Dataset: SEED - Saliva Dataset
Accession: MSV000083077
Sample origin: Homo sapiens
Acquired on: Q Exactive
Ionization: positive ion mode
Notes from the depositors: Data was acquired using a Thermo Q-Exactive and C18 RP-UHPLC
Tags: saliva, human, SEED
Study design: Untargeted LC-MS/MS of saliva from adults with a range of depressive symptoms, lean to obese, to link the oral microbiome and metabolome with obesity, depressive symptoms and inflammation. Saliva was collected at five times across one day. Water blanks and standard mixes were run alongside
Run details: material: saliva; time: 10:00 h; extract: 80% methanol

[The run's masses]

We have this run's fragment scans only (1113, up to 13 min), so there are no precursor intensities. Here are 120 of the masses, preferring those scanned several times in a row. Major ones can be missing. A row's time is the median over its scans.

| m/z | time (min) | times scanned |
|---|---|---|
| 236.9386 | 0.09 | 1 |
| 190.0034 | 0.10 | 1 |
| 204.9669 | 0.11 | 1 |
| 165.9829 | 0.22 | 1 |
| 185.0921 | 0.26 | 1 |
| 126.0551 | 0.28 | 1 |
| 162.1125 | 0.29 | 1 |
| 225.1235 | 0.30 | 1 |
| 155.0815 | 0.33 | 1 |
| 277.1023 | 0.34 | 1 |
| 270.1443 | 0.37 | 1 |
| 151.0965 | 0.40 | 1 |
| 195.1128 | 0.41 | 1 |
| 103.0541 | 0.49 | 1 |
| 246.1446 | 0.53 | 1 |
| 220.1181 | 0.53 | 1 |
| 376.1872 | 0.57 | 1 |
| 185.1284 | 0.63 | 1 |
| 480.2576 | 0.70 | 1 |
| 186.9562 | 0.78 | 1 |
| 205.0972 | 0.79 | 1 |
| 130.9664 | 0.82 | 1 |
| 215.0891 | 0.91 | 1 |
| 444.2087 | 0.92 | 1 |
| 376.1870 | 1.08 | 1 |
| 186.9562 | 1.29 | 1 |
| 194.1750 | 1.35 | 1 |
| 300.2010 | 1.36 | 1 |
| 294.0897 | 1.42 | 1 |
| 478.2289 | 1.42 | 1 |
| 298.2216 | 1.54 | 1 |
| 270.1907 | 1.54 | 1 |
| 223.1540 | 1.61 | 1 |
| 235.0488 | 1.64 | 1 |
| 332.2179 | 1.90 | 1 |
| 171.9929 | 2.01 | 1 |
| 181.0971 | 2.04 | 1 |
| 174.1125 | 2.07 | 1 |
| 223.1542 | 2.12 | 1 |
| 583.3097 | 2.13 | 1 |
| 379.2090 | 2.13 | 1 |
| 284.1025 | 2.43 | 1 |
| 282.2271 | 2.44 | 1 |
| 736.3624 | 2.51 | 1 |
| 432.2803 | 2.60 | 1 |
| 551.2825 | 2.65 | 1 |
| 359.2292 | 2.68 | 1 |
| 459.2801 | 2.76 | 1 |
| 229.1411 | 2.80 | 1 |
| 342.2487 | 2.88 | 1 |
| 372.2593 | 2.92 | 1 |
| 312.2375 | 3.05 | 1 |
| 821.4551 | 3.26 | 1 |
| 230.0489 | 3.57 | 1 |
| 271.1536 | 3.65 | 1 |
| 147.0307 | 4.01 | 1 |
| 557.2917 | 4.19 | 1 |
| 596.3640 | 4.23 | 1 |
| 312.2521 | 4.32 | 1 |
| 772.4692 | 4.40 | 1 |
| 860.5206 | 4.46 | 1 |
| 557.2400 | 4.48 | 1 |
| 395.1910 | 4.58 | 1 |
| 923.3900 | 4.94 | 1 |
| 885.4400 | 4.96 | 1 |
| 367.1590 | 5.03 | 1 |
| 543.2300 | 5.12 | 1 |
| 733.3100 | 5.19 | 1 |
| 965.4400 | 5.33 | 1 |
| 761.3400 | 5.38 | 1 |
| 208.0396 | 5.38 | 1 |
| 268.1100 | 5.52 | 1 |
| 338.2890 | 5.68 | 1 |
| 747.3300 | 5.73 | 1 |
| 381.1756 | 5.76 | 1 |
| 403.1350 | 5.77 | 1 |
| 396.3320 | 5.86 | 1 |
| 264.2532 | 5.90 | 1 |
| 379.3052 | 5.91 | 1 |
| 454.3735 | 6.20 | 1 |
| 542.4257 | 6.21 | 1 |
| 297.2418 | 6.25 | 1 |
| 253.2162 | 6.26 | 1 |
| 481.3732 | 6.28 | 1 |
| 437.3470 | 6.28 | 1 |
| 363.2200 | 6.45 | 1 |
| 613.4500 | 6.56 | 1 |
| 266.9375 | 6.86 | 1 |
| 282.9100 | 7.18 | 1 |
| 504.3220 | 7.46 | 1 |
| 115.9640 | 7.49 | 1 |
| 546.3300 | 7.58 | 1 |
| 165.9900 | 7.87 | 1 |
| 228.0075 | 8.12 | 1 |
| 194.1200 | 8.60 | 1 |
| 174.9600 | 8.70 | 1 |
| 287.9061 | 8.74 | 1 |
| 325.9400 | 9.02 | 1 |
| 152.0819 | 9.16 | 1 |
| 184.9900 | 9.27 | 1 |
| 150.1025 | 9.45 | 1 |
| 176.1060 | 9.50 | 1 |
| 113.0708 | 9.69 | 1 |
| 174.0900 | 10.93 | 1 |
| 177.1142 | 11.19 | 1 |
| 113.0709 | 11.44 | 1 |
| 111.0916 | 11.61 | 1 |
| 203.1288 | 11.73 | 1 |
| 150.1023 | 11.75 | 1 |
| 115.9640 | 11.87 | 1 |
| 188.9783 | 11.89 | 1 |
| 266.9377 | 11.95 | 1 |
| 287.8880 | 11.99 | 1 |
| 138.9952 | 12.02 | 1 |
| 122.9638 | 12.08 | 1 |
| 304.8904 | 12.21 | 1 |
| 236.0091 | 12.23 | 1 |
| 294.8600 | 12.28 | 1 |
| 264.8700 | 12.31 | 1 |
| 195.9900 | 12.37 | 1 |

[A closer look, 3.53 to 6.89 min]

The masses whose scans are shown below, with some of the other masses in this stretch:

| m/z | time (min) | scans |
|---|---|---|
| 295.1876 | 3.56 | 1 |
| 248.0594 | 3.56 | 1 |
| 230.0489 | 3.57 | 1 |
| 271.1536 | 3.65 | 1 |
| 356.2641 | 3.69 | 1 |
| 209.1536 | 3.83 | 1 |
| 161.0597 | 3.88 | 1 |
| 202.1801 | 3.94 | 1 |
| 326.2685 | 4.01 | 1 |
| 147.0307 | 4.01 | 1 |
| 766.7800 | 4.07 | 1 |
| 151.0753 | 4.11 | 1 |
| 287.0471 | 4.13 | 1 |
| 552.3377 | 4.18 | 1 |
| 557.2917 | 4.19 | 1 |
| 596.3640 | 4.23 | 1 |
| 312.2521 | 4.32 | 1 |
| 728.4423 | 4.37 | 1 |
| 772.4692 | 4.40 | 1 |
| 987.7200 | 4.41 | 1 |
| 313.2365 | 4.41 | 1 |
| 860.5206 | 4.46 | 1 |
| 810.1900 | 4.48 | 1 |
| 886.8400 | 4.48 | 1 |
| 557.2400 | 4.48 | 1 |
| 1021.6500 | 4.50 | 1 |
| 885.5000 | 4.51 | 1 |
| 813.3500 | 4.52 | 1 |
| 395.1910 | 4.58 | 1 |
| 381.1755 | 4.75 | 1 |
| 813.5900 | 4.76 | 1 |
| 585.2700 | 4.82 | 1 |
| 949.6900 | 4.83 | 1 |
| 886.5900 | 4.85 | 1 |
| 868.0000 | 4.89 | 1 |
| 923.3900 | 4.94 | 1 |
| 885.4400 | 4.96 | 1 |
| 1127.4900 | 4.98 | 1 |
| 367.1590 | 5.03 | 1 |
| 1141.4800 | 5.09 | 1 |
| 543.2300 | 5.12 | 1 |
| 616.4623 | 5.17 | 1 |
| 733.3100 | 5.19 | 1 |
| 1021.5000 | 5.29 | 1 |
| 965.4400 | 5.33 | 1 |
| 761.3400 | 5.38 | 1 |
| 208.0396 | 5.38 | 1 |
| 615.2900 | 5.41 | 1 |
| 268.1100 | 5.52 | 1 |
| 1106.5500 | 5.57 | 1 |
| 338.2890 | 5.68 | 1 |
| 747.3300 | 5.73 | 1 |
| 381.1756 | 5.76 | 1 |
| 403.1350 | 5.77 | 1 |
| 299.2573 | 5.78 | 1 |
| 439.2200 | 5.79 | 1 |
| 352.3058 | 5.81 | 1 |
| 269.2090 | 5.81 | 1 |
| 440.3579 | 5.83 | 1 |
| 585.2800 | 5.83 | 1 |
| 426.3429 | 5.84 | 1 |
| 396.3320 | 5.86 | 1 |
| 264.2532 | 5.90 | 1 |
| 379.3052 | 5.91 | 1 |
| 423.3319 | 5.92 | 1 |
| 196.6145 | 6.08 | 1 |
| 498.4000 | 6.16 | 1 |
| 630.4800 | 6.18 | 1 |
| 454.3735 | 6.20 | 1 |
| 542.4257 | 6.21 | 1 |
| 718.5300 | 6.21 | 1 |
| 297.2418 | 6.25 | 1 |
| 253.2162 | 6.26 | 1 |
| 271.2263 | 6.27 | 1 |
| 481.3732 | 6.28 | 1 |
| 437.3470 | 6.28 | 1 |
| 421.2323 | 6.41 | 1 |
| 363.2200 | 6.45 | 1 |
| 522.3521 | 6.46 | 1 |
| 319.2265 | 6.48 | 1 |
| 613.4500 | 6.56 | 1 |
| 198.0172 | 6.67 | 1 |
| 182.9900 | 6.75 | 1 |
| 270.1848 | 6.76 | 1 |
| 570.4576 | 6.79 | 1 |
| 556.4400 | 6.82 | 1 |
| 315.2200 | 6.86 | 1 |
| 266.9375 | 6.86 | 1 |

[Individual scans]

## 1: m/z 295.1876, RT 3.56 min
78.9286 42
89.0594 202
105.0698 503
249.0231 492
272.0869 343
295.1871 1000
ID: Tentative composition C15H28NaO4+. Another ion of the same compound would help confirm this.

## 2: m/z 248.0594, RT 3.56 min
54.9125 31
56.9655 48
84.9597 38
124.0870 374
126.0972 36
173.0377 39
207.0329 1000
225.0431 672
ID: Reads as siloxane background ion. Estimated probability 0.95.

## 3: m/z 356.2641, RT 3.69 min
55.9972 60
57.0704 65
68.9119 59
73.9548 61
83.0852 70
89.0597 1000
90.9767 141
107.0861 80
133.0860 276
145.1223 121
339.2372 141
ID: [M+NH4]+ of C16H34O7; best candidate, uncertain: CCCCOCCOCCOCCOCCOCCOCCO. Estimated probability 0.56. Likely class: Organooxygen compounds.
Structure candidates for C16H34O7 [M+NH4]+, most likely first:
- CCCCOCCOCCOCCOCCOCCOCCO 0.56
- other 0.44
Peaks:
- 339.2372 C16H35O7+ (NH3 lost)
- 145.1223 C8H17O2+
- 133.0860 C6H13O3+
- 107.0861 C8H11+
- 89.0597 C4H9O2+
- 83.0852 C6H11+
- 57.0704 C4H9+

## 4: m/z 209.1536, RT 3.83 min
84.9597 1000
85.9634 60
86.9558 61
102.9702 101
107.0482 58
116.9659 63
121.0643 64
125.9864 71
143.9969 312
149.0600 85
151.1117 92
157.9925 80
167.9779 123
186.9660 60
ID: Ion formula C13H21O2+; adduct and structure open. This scan alone may not settle the call. Much of the strong signal is not assigned to this ion.

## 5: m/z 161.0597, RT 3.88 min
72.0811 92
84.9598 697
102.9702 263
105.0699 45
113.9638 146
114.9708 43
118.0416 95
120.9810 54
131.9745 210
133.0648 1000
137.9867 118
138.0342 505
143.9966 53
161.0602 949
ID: [M+H-H2O]+ of C10H10O3; best candidate, uncertain: 4-Methoxycinnamic acid, COc1ccc(C=CC(=O)O)cc1.

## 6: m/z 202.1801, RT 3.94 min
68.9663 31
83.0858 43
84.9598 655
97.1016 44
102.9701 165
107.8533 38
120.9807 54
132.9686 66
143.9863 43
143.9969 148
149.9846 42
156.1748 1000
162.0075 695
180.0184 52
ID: Likely formula C11H23NO2 ([M+H]+, ion C11H24NO2+). Much of the strong signal is not assigned to this ion.

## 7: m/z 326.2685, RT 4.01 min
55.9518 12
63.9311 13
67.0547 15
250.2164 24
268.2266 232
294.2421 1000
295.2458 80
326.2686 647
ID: Likely formula C19H35NO3 ([M+H]+, ion C19H36NO3+). Estimated probability 0.82.
Peaks:
- 326.2686 C19H36NO3+ precursor
- 294.2421 C18H32NO2+ (CH4O lost)
- 268.2266 C16H30NO2+ (C3H6O lost)

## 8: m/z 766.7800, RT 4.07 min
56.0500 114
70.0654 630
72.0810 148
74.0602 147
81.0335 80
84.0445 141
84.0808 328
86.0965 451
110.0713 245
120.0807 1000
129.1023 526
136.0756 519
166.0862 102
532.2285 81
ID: Fragments with one fitting formula: 136.0756 C8H10NO+, 129.1023 C6H13N2O+, 120.0807 C8H10N+, 110.0713 C5H8N3+, 86.0965 C5H12N+, 84.0808 C5H10N+, 84.0445 C4H6NO+, 81.0335 C5H5O+, 74.0602 C3H8NO+, 72.0810 C4H10N+, 70.0654 C4H8N+, 56.0500 C3H6N+. Often a marker: 136.0756 (tyrosine immonium), 120.0807 (phenylalanine immonium), 110.0713 (histidine immonium); isomers are possible. Formula: undetermined. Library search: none.

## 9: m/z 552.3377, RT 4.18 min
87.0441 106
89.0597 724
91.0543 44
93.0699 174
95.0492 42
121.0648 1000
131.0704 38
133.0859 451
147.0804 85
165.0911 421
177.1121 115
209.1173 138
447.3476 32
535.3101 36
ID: [M+NH4]+ of C26H46O11, probably OCCOCCOCCOCCOCCOCCOCCOCCOCCOCCOc1ccccc1. Estimated probability 0.74. Likely class: Phenol ethers.
Structure candidates for C26H46O11 [M+NH4]+, most likely first:
- OCCOCCOCCOCCOCCOCCOCCOCCOCCOCCOc1ccccc1 0.74
- other 0.26
Peaks:
- 209.1173 C12H17O3+ from *CCOCCOCCOc1ccccc1
- 177.1121 C8H17O4+ from *CCOCCOCCOCCO
- 165.0911 C10H13O2+ from *CCOCCOc1ccccc1
- 147.0804 C10H11O+
- 133.0859 C6H13O3+ from *CCOCCOCCO
- 121.0648 C8H9O+ from *CCOc1ccccc1
- 95.0492 C6H7O+ from *Oc1ccccc1
- 93.0699 C7H9+
- 91.0543 C7H7+
- 89.0597 C4H9O2+ from *CCOCCO
- 87.0441 C4H7O2+

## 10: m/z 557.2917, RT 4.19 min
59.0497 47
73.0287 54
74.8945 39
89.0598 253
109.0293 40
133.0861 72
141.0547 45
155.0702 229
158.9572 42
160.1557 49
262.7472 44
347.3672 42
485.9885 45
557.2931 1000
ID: Comes out with scan 9, and the two masses fit one molecule, C26H46O11, as [M+NH4]+ there and [M+Na]+ here. [M+Na]+ of C26H46O11; best candidate, uncertain: OCCOCCOCCOCCOCCOCCOCCOCCOCCOCCOc1ccccc1. Estimated probability 0.66. Likely class: Phenol ethers. Another ion of the same compound would help confirm this.
Peaks:
- 557.2931 C26H46NaO11+ precursor
- 155.0702 C8H11O3+
- 141.0547 C7H9O3+
- 133.0861 C6H13O3+
- 109.0293 C6H5O2+
- 89.0598 C4H9O2+
- 73.0287 C3H5O2+
- 59.0497 C3H7O+

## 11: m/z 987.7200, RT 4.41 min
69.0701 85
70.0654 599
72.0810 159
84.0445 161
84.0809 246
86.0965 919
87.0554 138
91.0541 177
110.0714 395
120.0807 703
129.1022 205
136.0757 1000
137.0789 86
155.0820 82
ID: Fragments with one fitting formula: 155.0820 C7H11N2O2+, 136.0757 C8H10NO+, 129.1022 C6H13N2O+, 120.0807 C8H10N+, 110.0714 C5H8N3+, 91.0541 C7H7+, 87.0554 C3H7N2O+, 86.0965 C5H12N+, 84.0809 C5H10N+, 84.0445 C4H6NO+, 72.0810 C4H10N+, 70.0654 C4H8N+, 69.0701 C5H9+. Often a marker: 136.0757 (tyrosine immonium), 120.0807 (phenylalanine immonium), 110.0714 (histidine immonium); isomers are possible. Formula: undetermined. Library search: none.

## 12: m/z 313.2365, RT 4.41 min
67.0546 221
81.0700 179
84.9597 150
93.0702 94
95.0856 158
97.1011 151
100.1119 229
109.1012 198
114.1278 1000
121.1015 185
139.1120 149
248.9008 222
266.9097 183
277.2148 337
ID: Ion formula C18H33O4+; adduct and structure open.

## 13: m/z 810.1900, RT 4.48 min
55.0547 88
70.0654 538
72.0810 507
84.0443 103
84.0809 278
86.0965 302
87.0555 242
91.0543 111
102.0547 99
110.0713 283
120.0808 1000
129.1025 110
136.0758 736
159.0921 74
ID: Fragments with one fitting formula: 159.0921 C10H11N2+, 136.0758 C8H10NO+, 129.1025 C6H13N2O+, 120.0808 C8H10N+, 110.0713 C5H8N3+, 102.0547 C4H8NO2+, 91.0543 C7H7+, 87.0555 C3H7N2O+, 86.0965 C5H12N+, 84.0809 C5H10N+, 84.0443 C4H6NO+, 72.0810 C4H10N+, 70.0654 C4H8N+, 55.0547 C4H7+. Often a marker: 136.0758 (tyrosine immonium), 120.0808 (phenylalanine immonium), 110.0713 (histidine immonium); isomers are possible. Formula: undetermined. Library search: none.

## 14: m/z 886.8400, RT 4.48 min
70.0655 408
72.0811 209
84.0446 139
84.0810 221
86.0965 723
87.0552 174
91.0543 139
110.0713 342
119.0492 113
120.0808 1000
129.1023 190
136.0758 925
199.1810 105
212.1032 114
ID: Fragments with one fitting formula: 136.0758 C8H10NO+, 129.1023 C6H13N2O+, 120.0808 C8H10N+, 110.0713 C5H8N3+, 91.0543 C7H7+, 87.0552 C3H7N2O+, 86.0965 C5H12N+, 84.0810 C5H10N+, 84.0446 C4H6NO+, 72.0811 C4H10N+, 70.0655 C4H8N+. Often a marker: 136.0758 (tyrosine immonium), 120.0808 (phenylalanine immonium), 110.0713 (histidine immonium); isomers are possible. Formula: undetermined. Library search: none.

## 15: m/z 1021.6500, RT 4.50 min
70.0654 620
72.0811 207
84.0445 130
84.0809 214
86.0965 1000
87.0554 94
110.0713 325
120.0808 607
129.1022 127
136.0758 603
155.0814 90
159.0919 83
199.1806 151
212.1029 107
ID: Fragments with one fitting formula: 159.0919 C10H11N2+, 155.0814 C7H11N2O2+, 136.0758 C8H10NO+, 129.1022 C6H13N2O+, 120.0808 C8H10N+, 110.0713 C5H8N3+, 87.0554 C3H7N2O+, 86.0965 C5H12N+, 84.0809 C5H10N+, 84.0445 C4H6NO+, 72.0811 C4H10N+, 70.0654 C4H8N+. Often a marker: 136.0758 (tyrosine immonium), 120.0808 (phenylalanine immonium), 110.0713 (histidine immonium); isomers are possible. Formula: undetermined. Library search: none.

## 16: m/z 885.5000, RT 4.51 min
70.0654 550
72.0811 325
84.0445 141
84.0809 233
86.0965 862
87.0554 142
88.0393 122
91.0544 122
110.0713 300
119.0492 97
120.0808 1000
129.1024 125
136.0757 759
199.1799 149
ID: Fragments with one fitting formula: 136.0757 C8H10NO+, 129.1024 C6H13N2O+, 120.0808 C8H10N+, 110.0713 C5H8N3+, 91.0544 C7H7+, 88.0393 C3H6NO2+, 87.0554 C3H7N2O+, 86.0965 C5H12N+, 84.0809 C5H10N+, 84.0445 C4H6NO+, 72.0811 C4H10N+, 70.0654 C4H8N+. Often a marker: 136.0757 (tyrosine immonium), 120.0808 (phenylalanine immonium), 110.0713 (histidine immonium); isomers are possible. Formula: undetermined. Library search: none.

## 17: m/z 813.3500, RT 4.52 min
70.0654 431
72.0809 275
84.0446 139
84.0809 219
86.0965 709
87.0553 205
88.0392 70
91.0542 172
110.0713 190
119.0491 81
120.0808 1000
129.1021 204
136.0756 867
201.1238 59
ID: Fragments with one fitting formula: 136.0756 C8H10NO+, 129.1021 C6H13N2O+, 120.0808 C8H10N+, 110.0713 C5H8N3+, 91.0542 C7H7+, 88.0392 C3H6NO2+, 87.0553 C3H7N2O+, 86.0965 C5H12N+, 84.0809 C5H10N+, 84.0446 C4H6NO+, 72.0809 C4H10N+, 70.0654 C4H8N+. Often a marker: 136.0756 (tyrosine immonium), 120.0808 (phenylalanine immonium), 110.0713 (histidine immonium); isomers are possible. Formula: undetermined. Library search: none.

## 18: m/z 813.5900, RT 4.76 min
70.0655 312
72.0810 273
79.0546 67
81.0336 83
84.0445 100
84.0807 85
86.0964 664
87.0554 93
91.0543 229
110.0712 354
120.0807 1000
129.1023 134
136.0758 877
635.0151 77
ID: Fragments with one fitting formula: 136.0758 C8H10NO+, 129.1023 C6H13N2O+, 120.0807 C8H10N+, 110.0712 C5H8N3+, 91.0543 C7H7+, 87.0554 C3H7N2O+, 86.0964 C5H12N+, 84.0807 C5H10N+, 84.0445 C4H6NO+, 81.0336 C5H5O+, 79.0546 C6H7+, 72.0810 C4H10N+, 70.0655 C4H8N+. Often a marker: 136.0758 (tyrosine immonium), 120.0807 (phenylalanine immonium), 110.0712 (histidine immonium); isomers are possible. Formula: undetermined. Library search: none.

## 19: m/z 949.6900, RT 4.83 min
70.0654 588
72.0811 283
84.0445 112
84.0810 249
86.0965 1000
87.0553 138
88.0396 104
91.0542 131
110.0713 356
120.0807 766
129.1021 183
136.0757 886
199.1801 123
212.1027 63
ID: Fragments with one fitting formula: 136.0757 C8H10NO+, 129.1021 C6H13N2O+, 120.0807 C8H10N+, 110.0713 C5H8N3+, 91.0542 C7H7+, 88.0396 C3H6NO2+, 87.0553 C3H7N2O+, 86.0965 C5H12N+, 84.0810 C5H10N+, 84.0445 C4H6NO+, 72.0811 C4H10N+, 70.0654 C4H8N+. Often a marker: 136.0757 (tyrosine immonium), 120.0807 (phenylalanine immonium), 110.0713 (histidine immonium); isomers are possible. Formula: undetermined. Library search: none.

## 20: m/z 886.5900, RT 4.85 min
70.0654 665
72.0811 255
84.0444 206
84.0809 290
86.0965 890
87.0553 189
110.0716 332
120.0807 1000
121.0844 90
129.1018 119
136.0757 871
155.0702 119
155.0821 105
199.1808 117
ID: Fragments with one fitting formula: 155.0821 C7H11N2O2+, 155.0702 C8H11O3+, 136.0757 C8H10NO+, 120.0807 C8H10N+, 110.0716 C5H8N3+, 87.0553 C3H7N2O+, 86.0965 C5H12N+, 84.0809 C5H10N+, 84.0444 C4H6NO+, 72.0811 C4H10N+, 70.0654 C4H8N+. Often a marker: 136.0757 (tyrosine immonium), 120.0807 (phenylalanine immonium), 110.0716 (histidine immonium); isomers are possible. Formula: undetermined. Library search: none.

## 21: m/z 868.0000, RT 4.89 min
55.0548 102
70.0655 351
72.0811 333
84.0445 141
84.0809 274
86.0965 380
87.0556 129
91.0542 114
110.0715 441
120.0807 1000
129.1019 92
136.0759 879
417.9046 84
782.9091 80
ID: Fragments with one fitting formula: 136.0759 C8H10NO+, 129.1019 C6H13N2O+, 120.0807 C8H10N+, 110.0715 C5H8N3+, 91.0542 C7H7+, 87.0556 C3H7N2O+, 86.0965 C5H12N+, 84.0809 C5H10N+, 84.0445 C4H6NO+, 72.0811 C4H10N+, 70.0655 C4H8N+, 55.0548 C4H7+. Often a marker: 136.0759 (tyrosine immonium), 120.0807 (phenylalanine immonium), 110.0715 (histidine immonium); isomers are possible. Formula: undetermined. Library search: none.

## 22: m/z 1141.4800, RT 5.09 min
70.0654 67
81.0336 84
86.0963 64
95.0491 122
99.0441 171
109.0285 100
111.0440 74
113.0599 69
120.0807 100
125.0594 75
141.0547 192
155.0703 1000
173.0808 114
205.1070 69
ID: Fragments with one fitting formula: 173.0808 C8H13O4+, 155.0703 C8H11O3+, 141.0547 C7H9O3+, 125.0594 C7H9O2+, 120.0807 C8H10N+, 113.0599 C6H9O2+, 111.0440 C6H7O2+, 109.0285 C6H5O2+, 99.0441 C5H7O2+, 95.0491 C6H7O+, 86.0963 C5H12N+, 81.0336 C5H5O+, 70.0654 C4H8N+. Formula: undetermined. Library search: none.

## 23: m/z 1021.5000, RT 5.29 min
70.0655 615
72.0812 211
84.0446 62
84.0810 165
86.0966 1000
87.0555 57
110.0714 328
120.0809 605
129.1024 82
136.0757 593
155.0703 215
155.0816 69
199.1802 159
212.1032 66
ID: Fragments with one fitting formula: 155.0816 C7H11N2O2+, 155.0703 C8H11O3+, 136.0757 C8H10NO+, 129.1024 C6H13N2O+, 120.0809 C8H10N+, 110.0714 C5H8N3+, 87.0555 C3H7N2O+, 86.0966 C5H12N+, 84.0810 C5H10N+, 84.0446 C4H6NO+, 72.0812 C4H10N+, 70.0655 C4H8N+. Often a marker: 136.0757 (tyrosine immonium), 120.0809 (phenylalanine immonium), 110.0714 (histidine immonium); isomers are possible. Formula: undetermined. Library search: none.

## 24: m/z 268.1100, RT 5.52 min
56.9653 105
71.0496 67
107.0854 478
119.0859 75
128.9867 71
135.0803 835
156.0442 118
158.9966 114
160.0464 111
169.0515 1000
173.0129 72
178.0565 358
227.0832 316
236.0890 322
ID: Probably not a sample metabolite as such: calcium adduct ion, CaC11H20N2O3+. Estimated probability 0.53.

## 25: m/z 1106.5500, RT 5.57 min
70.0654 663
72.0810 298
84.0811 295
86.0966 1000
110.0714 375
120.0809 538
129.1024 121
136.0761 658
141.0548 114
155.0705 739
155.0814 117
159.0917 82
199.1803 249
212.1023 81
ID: Fragments with one fitting formula: 159.0917 C10H11N2+, 155.0814 C7H11N2O2+, 155.0705 C8H11O3+, 141.0548 C7H9O3+, 136.0761 C8H10NO+, 129.1024 C6H13N2O+, 120.0809 C8H10N+, 110.0714 C5H8N3+, 86.0966 C5H12N+, 84.0811 C5H10N+, 72.0810 C4H10N+, 70.0654 C4H8N+. Often a marker: 136.0761 (tyrosine immonium), 120.0809 (phenylalanine immonium), 110.0714 (histidine immonium); isomers are possible. Formula: undetermined. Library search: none.

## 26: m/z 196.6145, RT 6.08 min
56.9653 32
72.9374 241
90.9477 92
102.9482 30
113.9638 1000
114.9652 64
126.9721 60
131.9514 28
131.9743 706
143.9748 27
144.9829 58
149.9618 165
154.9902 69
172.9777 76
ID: Reads as inorganic or metal-containing ion. Estimated probability 0.65.

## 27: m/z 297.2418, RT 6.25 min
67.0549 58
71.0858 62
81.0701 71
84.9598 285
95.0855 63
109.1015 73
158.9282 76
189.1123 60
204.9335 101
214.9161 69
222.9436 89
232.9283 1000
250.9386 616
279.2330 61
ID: Reads as inorganic or metal-containing ion. Estimated probability 0.80.

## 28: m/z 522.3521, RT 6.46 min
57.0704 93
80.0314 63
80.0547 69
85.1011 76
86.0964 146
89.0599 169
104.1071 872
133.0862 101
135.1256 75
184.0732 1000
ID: Fragments with one fitting formula: 133.0862 C6H13O3+, 104.1071 C5H14NO+, 89.0599 C4H9O2+, 86.0964 C5H12N+, 85.1011 C6H13+, 57.0704 C4H9+. Often a marker: 104.1071 (choline), 89.0599 (polyethylene glycol unit); isomers are possible. Formula: undetermined. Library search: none.

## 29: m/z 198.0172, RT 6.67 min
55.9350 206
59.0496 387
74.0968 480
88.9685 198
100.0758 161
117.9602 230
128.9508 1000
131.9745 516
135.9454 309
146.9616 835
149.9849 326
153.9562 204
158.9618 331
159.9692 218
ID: Reads as inorganic or metal-containing ion. Estimated probability 0.80.

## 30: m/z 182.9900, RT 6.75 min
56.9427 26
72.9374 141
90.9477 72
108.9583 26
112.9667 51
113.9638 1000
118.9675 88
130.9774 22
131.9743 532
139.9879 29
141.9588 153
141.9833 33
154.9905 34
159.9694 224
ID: Reads as inorganic or metal-containing ion. Estimated probability 0.80.

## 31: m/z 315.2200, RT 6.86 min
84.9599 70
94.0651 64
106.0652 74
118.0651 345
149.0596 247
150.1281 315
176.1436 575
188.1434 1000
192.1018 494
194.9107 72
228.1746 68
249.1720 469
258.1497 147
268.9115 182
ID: Fragments with one fitting formula: 150.1281 C10H16N+, 106.0652 C7H8N+, 94.0651 C6H8N+. Formula: undetermined. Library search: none.

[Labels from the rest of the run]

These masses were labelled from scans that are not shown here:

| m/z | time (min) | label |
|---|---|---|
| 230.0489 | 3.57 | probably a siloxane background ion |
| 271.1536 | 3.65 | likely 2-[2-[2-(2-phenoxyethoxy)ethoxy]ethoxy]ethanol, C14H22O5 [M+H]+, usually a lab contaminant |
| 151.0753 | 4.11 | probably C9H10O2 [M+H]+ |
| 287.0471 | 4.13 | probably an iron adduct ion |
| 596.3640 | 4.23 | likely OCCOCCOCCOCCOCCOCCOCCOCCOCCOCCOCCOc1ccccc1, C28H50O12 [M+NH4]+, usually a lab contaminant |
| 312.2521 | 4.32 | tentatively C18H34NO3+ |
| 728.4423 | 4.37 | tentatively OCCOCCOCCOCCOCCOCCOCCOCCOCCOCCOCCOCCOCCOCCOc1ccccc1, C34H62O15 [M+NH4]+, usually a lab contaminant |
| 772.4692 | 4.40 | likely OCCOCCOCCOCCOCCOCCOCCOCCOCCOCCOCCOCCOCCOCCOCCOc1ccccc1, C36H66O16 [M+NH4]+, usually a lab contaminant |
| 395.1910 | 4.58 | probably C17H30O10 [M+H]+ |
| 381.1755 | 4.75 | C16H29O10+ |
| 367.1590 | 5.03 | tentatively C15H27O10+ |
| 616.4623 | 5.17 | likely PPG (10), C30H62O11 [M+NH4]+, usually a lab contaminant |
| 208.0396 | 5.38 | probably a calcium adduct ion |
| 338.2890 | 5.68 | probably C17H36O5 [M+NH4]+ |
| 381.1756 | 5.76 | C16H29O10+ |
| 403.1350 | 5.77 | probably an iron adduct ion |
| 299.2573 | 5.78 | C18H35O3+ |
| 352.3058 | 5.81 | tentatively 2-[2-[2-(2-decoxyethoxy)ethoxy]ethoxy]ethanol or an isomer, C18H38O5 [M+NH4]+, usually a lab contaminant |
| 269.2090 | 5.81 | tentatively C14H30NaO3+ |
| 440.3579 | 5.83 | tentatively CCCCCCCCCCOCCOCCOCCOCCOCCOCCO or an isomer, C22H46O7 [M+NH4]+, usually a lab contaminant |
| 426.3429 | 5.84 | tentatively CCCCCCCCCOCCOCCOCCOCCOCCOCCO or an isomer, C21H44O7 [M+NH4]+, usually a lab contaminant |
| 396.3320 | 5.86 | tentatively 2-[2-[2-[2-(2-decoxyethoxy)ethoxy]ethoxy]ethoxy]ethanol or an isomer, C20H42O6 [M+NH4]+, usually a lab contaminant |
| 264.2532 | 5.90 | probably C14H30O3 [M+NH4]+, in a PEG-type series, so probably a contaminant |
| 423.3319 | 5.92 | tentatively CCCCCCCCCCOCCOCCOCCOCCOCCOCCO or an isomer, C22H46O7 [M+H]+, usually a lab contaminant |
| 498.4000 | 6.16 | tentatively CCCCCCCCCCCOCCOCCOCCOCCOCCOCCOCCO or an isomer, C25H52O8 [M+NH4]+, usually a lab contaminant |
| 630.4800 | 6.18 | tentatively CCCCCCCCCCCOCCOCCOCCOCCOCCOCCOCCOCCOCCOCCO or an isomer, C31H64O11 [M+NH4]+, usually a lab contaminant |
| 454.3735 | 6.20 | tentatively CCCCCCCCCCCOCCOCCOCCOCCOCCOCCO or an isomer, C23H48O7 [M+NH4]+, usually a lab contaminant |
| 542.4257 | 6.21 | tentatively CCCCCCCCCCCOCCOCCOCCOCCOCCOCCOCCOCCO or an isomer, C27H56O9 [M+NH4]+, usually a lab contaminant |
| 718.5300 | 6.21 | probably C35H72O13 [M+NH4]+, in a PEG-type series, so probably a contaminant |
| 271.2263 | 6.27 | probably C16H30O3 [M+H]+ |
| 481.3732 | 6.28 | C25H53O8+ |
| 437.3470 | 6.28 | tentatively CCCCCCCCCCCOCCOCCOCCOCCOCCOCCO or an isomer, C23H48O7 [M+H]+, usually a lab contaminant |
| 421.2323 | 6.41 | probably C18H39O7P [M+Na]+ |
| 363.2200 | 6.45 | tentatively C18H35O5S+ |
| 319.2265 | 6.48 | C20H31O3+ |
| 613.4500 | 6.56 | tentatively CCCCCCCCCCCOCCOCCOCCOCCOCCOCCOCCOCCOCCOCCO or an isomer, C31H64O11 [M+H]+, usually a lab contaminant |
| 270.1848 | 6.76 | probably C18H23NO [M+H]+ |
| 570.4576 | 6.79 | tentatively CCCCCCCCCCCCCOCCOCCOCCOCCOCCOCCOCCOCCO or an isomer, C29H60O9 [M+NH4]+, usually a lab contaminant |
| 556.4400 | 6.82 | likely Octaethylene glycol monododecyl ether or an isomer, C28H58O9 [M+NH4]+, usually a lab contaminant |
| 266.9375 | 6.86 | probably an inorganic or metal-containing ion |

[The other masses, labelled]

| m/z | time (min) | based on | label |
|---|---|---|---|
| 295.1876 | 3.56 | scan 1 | tentatively C15H28NaO4+ |
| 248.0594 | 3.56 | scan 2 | probably a siloxane background ion |
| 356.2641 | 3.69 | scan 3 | tentatively CCCCOCCOCCOCCOCCOCCOCCO, C16H34O7 [M+NH4]+, usually a lab contaminant |
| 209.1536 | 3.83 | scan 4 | probably C13H21O2+ (the spectrum may be mixed) |
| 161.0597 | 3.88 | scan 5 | tentatively 4-Methoxycinnamic acid, C10H10O3 [M+H-H2O]+ |
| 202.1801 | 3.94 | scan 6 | probably C11H23NO2 [M+H]+ (the spectrum may be mixed) |
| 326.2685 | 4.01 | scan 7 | probably C19H35NO3 [M+H]+ |
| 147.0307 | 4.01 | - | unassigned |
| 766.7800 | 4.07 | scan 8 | unassigned |
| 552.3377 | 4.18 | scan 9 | likely OCCOCCOCCOCCOCCOCCOCCOCCOCCOCCOc1ccccc1, C26H46O11 [M+NH4]+, usually a lab contaminant |
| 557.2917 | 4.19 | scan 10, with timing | probably [M+Na]+ of the molecule that gives 552.3377 (likely OCCOCCOCCOCCOCCOCCOCCOCCOCCOCCOc1ccccc1), usually a lab contaminant |
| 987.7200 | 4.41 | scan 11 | unassigned |
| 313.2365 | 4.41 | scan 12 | probably C18H33O4+ |
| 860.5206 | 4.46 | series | probably an ethoxylated polymer, in a series 44.026 Da apart in neutral mass |
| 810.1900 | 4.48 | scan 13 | unassigned |
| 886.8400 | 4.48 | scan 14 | unassigned |
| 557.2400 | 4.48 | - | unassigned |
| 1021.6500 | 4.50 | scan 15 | unassigned |
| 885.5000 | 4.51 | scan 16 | unassigned |
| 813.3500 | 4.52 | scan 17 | unassigned |
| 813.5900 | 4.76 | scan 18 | unassigned |
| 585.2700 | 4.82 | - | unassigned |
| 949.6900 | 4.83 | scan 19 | unassigned |
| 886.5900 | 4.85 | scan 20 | unassigned |
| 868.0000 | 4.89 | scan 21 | unassigned |
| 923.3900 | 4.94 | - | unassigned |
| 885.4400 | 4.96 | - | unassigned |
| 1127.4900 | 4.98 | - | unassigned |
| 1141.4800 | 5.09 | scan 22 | unassigned |
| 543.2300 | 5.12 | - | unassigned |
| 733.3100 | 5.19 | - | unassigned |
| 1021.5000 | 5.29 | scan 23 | unassigned |
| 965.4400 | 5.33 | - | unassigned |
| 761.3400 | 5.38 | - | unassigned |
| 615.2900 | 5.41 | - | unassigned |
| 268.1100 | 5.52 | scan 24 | probably a calcium adduct ion |
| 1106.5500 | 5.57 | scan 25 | unassigned |
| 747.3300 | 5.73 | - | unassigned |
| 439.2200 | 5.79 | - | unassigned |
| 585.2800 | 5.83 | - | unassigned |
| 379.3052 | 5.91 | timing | probably [M+H]+ of the molecule that gives 396.3320 (C20H42O6), usually a lab contaminant |
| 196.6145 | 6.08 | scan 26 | probably an inorganic or metal-containing ion |
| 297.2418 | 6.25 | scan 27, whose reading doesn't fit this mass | unassigned |
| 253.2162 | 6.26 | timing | probably [M+H-H2O]+ of the molecule that gives 271.2263 (C16H30O3) |
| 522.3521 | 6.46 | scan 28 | unassigned |
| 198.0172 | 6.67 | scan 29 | probably an inorganic or metal-containing ion |
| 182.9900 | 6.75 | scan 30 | probably an inorganic or metal-containing ion |
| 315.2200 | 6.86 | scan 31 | unassigned |

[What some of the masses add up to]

- At 4.18 min, 2 masses probably come from one molecule, likely OCCOCCOCCOCCOCCOCCOCCOCCOCCOCCOc1ccccc1 (C26H46O11), usually a lab contaminant: 552.3377 [M+NH4]+ and 557.2917 [M+Na]+.
- At 5.86 min, 2 masses probably come from one molecule, tentatively 2-[2-[2-[2-(2-decoxyethoxy)ethoxy]ethoxy]ethoxy]ethanol or an isomer (C20H42O6), usually a lab contaminant: 396.3320 [M+NH4]+ and 379.3052 [M+H]+.
- At 6.27 min, 2 masses probably come from one molecule, C16H30O3: 271.2263 [M+H]+ and 253.2162 [M+H-H2O]+.